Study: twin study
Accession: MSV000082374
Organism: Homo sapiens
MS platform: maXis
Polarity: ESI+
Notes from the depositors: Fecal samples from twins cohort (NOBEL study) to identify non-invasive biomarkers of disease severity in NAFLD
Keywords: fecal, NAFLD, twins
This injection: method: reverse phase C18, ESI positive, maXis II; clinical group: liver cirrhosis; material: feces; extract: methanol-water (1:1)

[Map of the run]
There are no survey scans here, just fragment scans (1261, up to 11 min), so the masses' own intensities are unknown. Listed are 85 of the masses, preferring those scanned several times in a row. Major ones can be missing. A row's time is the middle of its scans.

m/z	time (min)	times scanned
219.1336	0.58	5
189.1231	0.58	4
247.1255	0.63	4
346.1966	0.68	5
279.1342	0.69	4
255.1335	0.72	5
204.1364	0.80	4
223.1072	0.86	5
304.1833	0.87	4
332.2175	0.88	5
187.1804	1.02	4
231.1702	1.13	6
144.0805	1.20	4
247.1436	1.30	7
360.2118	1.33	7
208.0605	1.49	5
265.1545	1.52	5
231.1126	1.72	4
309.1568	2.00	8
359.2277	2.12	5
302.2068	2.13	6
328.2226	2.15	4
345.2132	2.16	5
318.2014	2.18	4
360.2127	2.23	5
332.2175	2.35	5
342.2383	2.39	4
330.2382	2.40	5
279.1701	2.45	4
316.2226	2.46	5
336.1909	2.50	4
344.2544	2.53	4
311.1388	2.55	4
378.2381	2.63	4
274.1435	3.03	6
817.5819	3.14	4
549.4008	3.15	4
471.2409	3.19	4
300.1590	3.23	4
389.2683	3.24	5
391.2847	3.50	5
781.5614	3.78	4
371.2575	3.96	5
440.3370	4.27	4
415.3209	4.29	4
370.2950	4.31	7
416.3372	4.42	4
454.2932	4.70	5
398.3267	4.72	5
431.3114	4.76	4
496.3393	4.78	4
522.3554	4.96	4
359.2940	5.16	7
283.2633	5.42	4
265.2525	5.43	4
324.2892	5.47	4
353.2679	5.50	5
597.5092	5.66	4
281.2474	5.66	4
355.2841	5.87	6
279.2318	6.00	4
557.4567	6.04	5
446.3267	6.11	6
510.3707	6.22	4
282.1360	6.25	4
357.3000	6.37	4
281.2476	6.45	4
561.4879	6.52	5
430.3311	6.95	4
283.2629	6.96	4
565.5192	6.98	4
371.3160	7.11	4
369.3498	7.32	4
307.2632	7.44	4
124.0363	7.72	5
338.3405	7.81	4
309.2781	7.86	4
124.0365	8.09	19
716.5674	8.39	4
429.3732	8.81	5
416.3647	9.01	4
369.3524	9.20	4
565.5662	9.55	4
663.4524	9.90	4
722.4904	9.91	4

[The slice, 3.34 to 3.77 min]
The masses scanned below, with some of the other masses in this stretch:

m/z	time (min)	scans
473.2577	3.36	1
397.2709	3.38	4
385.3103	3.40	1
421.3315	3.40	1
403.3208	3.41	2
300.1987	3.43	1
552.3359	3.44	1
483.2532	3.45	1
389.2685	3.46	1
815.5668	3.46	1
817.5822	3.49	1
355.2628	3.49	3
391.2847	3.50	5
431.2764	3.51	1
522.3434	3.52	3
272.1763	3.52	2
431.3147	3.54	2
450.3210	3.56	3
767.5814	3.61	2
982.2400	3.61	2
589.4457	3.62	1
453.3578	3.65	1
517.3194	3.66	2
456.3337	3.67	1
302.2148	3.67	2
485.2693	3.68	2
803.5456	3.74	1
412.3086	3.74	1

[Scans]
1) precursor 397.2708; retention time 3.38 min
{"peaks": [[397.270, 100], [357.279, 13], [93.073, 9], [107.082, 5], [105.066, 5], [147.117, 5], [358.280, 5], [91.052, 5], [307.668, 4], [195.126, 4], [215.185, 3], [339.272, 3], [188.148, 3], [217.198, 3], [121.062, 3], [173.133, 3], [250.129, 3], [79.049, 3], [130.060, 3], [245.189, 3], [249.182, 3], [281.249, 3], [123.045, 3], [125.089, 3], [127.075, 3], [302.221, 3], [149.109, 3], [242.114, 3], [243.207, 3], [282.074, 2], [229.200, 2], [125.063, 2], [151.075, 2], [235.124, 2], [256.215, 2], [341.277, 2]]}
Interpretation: Best ion formula, uncertain: C24H38NaO3+.

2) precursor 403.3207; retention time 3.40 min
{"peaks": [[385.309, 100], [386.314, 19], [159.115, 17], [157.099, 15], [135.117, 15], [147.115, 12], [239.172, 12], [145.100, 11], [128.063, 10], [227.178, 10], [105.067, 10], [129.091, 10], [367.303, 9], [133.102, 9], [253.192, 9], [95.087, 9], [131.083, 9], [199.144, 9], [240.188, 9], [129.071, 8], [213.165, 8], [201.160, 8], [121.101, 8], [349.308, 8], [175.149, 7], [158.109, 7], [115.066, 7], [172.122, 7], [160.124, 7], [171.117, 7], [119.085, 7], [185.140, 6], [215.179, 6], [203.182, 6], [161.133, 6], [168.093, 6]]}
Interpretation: Composition C26H43O3+; not identified further.
Peaks:
119.085: C9H11+
121.101: C9H13+
129.091: C7H13O2+
135.117: C10H15+
145.100: C11H13+
171.117: C13H15+
215.179: C16H23+
227.178: C17H23+
349.308: C23H41O2+ loss of C3H2O
385.309: C26H41O2+ loss of H2O

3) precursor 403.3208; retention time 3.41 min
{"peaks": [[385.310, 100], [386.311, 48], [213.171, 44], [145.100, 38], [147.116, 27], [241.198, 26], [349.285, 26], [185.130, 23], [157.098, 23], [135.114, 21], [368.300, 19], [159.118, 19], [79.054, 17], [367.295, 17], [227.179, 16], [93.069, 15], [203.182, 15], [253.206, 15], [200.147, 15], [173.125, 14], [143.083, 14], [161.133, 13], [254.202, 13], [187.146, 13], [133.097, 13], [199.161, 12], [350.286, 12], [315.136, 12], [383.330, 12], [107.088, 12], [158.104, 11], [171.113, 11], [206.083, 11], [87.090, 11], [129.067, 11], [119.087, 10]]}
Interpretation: Composition C26H43O3+; not identified further. Much of the strong signal is not assigned to this ion.

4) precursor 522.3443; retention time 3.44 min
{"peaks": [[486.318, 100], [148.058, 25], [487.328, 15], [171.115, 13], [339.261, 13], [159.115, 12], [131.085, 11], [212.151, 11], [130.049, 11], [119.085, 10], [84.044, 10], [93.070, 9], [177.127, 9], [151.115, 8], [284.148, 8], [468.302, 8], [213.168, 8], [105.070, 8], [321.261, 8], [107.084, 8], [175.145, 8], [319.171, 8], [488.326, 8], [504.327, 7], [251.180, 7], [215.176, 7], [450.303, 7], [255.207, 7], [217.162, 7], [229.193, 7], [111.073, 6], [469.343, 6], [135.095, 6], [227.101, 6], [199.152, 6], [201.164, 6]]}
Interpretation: Best ion formula, uncertain: C29H48NO7+. Class: Steroids and steroid derivatives.
Ranked candidates for C29H47NO7 [M+H]+:
CC(CCC(=O)OC(=O)C(N)CCC(=O)O)C1CCC2C3C(O)CC4CC(O)CCC4(C)C3CCC12C 0.06
Glutamate conjugated chenodeoxycholic acid, CC(CCC(=O)NC(CCC(=O)O)C(=O)O)C1CCC2C3C(O)CC4CC(O)CCC4(C)C3CCC12C 0.06
not listed 0.88
Peaks:
84.044: C4H6NO+
93.070: C7H9+
105.070: C8H9+
107.084: C8H11+
119.085: C9H11+
130.049: C5H8NO3+
131.085: C10H11+
171.115: C13H15+
177.127: C12H17O+
201.164: C15H21+
251.180: C19H23+
284.148: C14H22NO5+
486.318: C29H44NO5+ loss of 2 H2O
487.328: C29H45NO5+•

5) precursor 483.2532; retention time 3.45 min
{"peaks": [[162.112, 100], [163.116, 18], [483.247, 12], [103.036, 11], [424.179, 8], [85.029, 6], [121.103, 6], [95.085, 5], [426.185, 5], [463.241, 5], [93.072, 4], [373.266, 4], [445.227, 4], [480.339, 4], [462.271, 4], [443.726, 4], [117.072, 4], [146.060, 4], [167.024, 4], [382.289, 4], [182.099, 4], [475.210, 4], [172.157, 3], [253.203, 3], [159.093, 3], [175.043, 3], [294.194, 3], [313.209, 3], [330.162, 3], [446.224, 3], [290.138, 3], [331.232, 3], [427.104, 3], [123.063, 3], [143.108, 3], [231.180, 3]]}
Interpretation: By mass alone: 162.112 C7H16NO3+, 85.029 C4H5O2+. No confident formula. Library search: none.

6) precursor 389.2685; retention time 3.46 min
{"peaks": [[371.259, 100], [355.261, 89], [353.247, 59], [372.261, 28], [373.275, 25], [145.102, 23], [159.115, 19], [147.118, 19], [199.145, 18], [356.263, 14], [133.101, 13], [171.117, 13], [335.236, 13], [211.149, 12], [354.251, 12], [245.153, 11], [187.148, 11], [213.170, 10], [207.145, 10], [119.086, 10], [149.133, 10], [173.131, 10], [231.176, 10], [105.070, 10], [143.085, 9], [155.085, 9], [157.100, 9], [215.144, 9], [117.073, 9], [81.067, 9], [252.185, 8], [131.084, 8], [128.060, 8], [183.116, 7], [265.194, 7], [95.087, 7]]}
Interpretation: Composition C24H37O4+; not identified further.

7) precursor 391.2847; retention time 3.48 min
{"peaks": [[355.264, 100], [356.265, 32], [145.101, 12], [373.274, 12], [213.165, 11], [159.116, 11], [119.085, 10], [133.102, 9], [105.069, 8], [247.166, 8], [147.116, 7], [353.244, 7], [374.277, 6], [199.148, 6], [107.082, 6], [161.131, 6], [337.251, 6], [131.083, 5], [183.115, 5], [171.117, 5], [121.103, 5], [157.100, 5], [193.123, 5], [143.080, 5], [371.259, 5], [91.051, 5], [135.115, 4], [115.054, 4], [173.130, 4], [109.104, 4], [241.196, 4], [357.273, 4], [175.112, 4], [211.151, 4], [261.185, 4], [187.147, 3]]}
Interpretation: [M+H-H2O]+ of C24H40O5; probably cholic acid, CC(CCC(=O)O)C1CCC2C3C(O)CC4CC(O)CCC4(C)C3CC(O)C12C or a near isomer. Class: Steroids and steroid derivatives.
Ranked candidates:
cholic acid, CC(CCC(=O)O)C1CCC2C3C(O)CC4CC(O)CCC4(C)C3CC(O)C12C as [M+H-H2O]+ 0.36
CC(CCC(=O)O)C1CCC2C3CCC4CC(O)CCC4(C)C34OC4CC12C as [M+H]+ 0.04
3beta-Hydroxy-11-oxo-5beta-cholan-24-oic Acid, CC(CCC(=O)O)C1CCC2C3CCC4CC(O)CCC4(C)C3C(=O)CC12C as [M+H]+ 0.04
CC(CCC(=O)O)C1CCC2C3C(O)CC4CC(O)CCC4(C)C3C(O)CC12C as [M+H-H2O]+ 0.04
3alpha,12alpha,15alpha-Trihydroxy-5beta-cholan-24-oic Acid, CC(CCC(=O)O)C1CC(O)C2C3CCC4CC(O)CCC4(C)C3CC(O)C12C as [M+H-H2O]+ 0.04
not listed 0.48
Peaks:
105.069: C8H9+
115.054: C9H7+
119.085: C9H11+
133.102: C10H13+
135.115: C10H15+
145.101: C11H13+
147.116: C11H15+
157.100: C12H13+
159.116: C12H15+
161.131: C12H17+
171.117: C13H15+
193.123: C12H17O2+
199.148: C15H19+
337.251: C24H33O+ loss of 3 H2O
355.264: C24H35O2+ loss of 2 H2O
373.274: C24H37O3+ loss of H2O

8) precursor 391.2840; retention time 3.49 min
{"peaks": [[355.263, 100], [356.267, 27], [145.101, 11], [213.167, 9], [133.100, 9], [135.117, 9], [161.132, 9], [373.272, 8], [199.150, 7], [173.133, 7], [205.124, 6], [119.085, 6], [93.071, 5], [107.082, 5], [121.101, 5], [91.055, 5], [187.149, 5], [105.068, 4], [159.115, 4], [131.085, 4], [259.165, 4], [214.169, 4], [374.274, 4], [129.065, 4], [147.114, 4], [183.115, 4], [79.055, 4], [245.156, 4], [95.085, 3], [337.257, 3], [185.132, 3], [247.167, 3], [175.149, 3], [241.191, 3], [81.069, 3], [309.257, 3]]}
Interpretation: [M+H-H2O]+ of C24H40O5; probably cholic acid, CC(CCC(=O)O)C1CCC2C3C(O)CC4CC(O)CCC4(C)C3CC(O)C12C or a near isomer. Class: Steroids and steroid derivatives.
Ranked candidates:
cholic acid, CC(CCC(=O)O)C1CCC2C3C(O)CC4CC(O)CCC4(C)C3CC(O)C12C as [M+H-H2O]+ 0.35
CC(CCC(=O)O)C1CCC2C3CCC4CC(O)CCC4(C)C34OC4CC12C as [M+H]+ 0.04
3beta-Hydroxy-11-oxo-5beta-cholan-24-oic Acid, CC(CCC(=O)O)C1CCC2C3CCC4CC(O)CCC4(C)C3C(=O)CC12C as [M+H]+ 0.04
CC(CCC(=O)O)C1CCC2C3C(O)CC4CC(O)CCC4(C)C3C(O)CC12C as [M+H-H2O]+ 0.04
3alpha,12alpha,15alpha-Trihydroxy-5beta-cholan-24-oic Acid, CC(CCC(=O)O)C1CC(O)C2C3CCC4CC(O)CCC4(C)C3CC(O)C12C as [M+H-H2O]+ 0.04
not listed 0.49
Peaks:
93.071: C7H9+
119.085: C9H11+
121.101: C9H13+
131.085: C10H11+
133.100: C10H13+
135.117: C10H15+
145.101: C11H13+
161.132: C12H17+
355.263: C24H35O2+ loss of 2 H2O
373.272: C24H37O3+ loss of H2O

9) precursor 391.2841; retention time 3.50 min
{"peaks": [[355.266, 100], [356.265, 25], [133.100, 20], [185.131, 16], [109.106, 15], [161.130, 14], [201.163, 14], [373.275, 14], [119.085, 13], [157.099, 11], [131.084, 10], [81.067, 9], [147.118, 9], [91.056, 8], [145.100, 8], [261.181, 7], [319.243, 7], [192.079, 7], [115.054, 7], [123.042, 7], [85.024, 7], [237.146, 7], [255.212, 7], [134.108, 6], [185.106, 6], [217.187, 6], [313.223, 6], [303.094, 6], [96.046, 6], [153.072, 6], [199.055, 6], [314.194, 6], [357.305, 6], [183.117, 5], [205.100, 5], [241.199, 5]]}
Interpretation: C24H39O4+; most likely C24H38O4 as [M+H]+. No structure assigned.

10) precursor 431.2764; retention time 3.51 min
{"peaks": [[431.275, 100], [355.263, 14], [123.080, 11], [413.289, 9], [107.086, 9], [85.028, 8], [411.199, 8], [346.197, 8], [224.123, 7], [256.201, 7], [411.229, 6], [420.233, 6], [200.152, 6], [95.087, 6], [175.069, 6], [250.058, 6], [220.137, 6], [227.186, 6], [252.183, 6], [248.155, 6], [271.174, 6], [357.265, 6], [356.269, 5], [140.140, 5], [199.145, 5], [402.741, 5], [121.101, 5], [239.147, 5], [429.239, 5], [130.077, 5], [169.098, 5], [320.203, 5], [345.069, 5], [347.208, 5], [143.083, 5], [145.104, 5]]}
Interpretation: Best ion formula, uncertain: C24H40NaO5+.

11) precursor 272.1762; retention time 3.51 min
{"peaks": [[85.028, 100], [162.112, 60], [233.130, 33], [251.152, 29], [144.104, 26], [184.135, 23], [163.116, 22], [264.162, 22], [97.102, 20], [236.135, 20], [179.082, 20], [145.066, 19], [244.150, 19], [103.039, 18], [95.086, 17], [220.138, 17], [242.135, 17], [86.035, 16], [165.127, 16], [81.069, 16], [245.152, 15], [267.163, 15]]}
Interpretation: By mass alone: 165.127 C11H17O+, 97.102 C7H13+, 95.086 C7H11+, 81.069 C6H9+. No confident formula. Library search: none.

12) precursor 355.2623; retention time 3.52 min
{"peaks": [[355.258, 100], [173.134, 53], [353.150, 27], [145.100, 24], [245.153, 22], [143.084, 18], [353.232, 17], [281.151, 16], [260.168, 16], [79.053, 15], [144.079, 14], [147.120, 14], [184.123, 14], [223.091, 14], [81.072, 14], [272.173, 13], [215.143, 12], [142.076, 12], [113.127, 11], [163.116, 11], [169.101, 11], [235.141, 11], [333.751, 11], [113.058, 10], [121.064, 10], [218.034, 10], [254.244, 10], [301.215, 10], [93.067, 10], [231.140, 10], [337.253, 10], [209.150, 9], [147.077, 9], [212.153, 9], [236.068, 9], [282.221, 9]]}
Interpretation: By mass alone: 169.101 C13H13+, 145.100 C11H13+, 143.084 C11H11+, 121.064 C8H9O+. No confident formula. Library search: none.

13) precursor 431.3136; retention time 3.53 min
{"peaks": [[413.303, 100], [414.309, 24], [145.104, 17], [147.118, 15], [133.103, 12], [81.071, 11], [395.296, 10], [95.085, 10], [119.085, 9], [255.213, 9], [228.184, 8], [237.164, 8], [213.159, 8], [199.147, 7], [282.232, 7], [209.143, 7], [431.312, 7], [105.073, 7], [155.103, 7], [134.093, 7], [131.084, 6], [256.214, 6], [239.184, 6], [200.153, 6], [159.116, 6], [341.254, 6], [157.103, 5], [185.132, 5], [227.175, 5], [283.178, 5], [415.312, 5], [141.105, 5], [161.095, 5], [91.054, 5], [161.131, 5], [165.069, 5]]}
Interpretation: Best ion formula, uncertain: C27H43O4+.
Peaks:
91.054: C7H7+
95.085: C7H11+
119.085: C9H11+
131.084: C10H11+
159.116: C12H15+
161.095: C11H13O+
161.131: C12H17+
165.069: C13H9+
185.132: C14H17+
199.147: C15H19+
237.164: C18H21+
413.303: C27H41O3+ loss of H2O
431.312: C27H43O4+ (precursor)

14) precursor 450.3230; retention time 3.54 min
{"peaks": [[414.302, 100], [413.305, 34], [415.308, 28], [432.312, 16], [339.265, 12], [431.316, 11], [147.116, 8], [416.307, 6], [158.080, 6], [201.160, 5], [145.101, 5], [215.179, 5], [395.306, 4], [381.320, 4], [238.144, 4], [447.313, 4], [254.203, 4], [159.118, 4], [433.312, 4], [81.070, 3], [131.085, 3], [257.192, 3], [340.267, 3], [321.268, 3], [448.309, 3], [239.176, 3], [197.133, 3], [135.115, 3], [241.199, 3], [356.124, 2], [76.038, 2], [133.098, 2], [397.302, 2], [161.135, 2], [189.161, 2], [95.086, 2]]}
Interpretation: Composition C26H44NO5+; not identified further. This scan alone may not settle the call.

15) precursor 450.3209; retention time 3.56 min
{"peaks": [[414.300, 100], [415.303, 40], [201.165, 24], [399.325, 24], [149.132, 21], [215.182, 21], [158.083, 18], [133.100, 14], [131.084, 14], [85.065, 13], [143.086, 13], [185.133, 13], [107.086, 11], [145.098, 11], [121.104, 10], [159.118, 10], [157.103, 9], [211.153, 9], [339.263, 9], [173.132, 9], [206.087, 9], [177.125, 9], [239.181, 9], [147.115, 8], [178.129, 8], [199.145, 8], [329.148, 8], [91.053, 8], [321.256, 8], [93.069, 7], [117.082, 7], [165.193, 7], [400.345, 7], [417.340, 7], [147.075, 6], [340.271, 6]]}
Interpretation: [M+H]+ of C26H43NO5; probably glycodeoxycholic acid, CC(CCC(=O)NCC(=O)O)C1CCC2C3CCC4CC(O)CCC4(C)C3CC(O)C12C or a near isomer. Class: Steroids and steroid derivatives.
Ranked candidates for C26H43NO5 [M+H]+:
glycodeoxycholic acid, CC(CCC(=O)NCC(=O)O)C1CCC2C3CCC4CC(O)CCC4(C)C3CC(O)C12C 0.38
not listed 0.62
Peaks:
85.065: C5H9O+
91.053: C7H7+
93.069: C7H9+
107.086: C8H11+
131.084: C10H11+
133.100: C10H13+
143.086: C11H11+
149.132: C11H17+
173.132: C13H17+
321.256: C24H33+
414.300: C26H40NO3+ loss of 2 H2O

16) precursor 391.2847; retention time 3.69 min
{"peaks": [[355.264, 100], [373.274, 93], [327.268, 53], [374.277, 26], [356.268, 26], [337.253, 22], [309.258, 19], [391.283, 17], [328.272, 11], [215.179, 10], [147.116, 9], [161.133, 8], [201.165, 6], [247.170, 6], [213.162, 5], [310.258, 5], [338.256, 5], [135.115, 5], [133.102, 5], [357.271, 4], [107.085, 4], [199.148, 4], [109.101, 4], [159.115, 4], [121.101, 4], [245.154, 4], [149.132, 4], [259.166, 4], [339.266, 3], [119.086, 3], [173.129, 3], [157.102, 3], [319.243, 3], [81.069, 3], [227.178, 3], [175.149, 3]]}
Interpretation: Composition C24H39O4+; not identified further. Class: Steroids and steroid derivatives. Possibly formed in the source.
Peaks:
107.085: C8H11+
109.101: C8H13+
133.102: C10H13+
135.115: C10H15+
147.116: C11H15+
199.148: C15H19+
215.179: C16H23+
309.258: C23H33+
327.268: C23H35O+ loss of CH2O2 + H2O
337.253: C24H33O+ loss of 3 H2O
355.264: C24H35O2+ loss of 2 H2O
373.274: C24H37O3+ loss of H2O
391.283: C24H39O4+ (precursor)

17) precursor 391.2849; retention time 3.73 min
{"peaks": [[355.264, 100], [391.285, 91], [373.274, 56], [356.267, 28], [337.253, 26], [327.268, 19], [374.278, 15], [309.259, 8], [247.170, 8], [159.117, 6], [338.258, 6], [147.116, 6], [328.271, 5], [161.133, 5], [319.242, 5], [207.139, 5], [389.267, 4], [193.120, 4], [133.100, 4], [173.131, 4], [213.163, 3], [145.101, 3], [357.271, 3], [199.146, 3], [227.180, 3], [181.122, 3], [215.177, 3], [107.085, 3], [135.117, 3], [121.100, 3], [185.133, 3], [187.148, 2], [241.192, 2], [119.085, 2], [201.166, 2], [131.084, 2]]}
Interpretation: Composition C24H39O4+; not identified further. Class: Steroids and steroid derivatives. Possibly formed in the source.
Peaks:
147.116: C11H15+
247.170: C16H23O2+
319.242: C24H31+
327.268: C23H35O+ loss of CH2O2 + H2O
337.253: C24H33O+ loss of 3 H2O
355.264: C24H35O2+ loss of 2 H2O
373.274: C24H37O3+ loss of H2O
391.285: C24H39O4+ (precursor)

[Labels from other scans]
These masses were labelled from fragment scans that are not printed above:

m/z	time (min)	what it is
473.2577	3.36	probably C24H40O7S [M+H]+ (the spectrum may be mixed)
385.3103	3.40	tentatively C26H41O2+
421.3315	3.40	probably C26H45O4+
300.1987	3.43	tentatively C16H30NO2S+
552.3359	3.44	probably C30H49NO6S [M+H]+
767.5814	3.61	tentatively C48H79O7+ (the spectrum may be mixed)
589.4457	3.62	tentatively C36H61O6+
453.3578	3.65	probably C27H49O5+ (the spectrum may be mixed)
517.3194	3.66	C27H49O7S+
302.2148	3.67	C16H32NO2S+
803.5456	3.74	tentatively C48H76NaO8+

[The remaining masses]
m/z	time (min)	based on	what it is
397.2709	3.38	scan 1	tentatively C24H38NaO3+
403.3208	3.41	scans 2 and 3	C26H43O3+
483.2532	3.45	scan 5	not assigned
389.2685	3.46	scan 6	probably C24H37O4+
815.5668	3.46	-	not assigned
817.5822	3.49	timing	probably [2M+H]+ of the molecule that gives 391.2847 (likely cholic acid or an isomer)
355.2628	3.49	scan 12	not assigned
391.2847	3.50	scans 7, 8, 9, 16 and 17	likely cholic acid or an isomer, C24H40O5 [M+H-H2O]+
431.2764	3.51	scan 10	tentatively C24H40NaO5+
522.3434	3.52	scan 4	tentatively C29H48NO7+
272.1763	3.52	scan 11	not assigned
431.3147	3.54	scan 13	tentatively C27H43O4+
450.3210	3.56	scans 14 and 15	likely glycodeoxycholic acid or an isomer, C26H43NO5 [M+H]+
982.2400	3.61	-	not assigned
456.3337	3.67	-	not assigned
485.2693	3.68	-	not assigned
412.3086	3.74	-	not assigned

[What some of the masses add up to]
- At 3.50 min, 2 masses probably come from one molecule, likely cholic acid or an isomer (C24H40O5): 391.2847 [M+H-H2O]+ and 817.5822 [2M+H]+.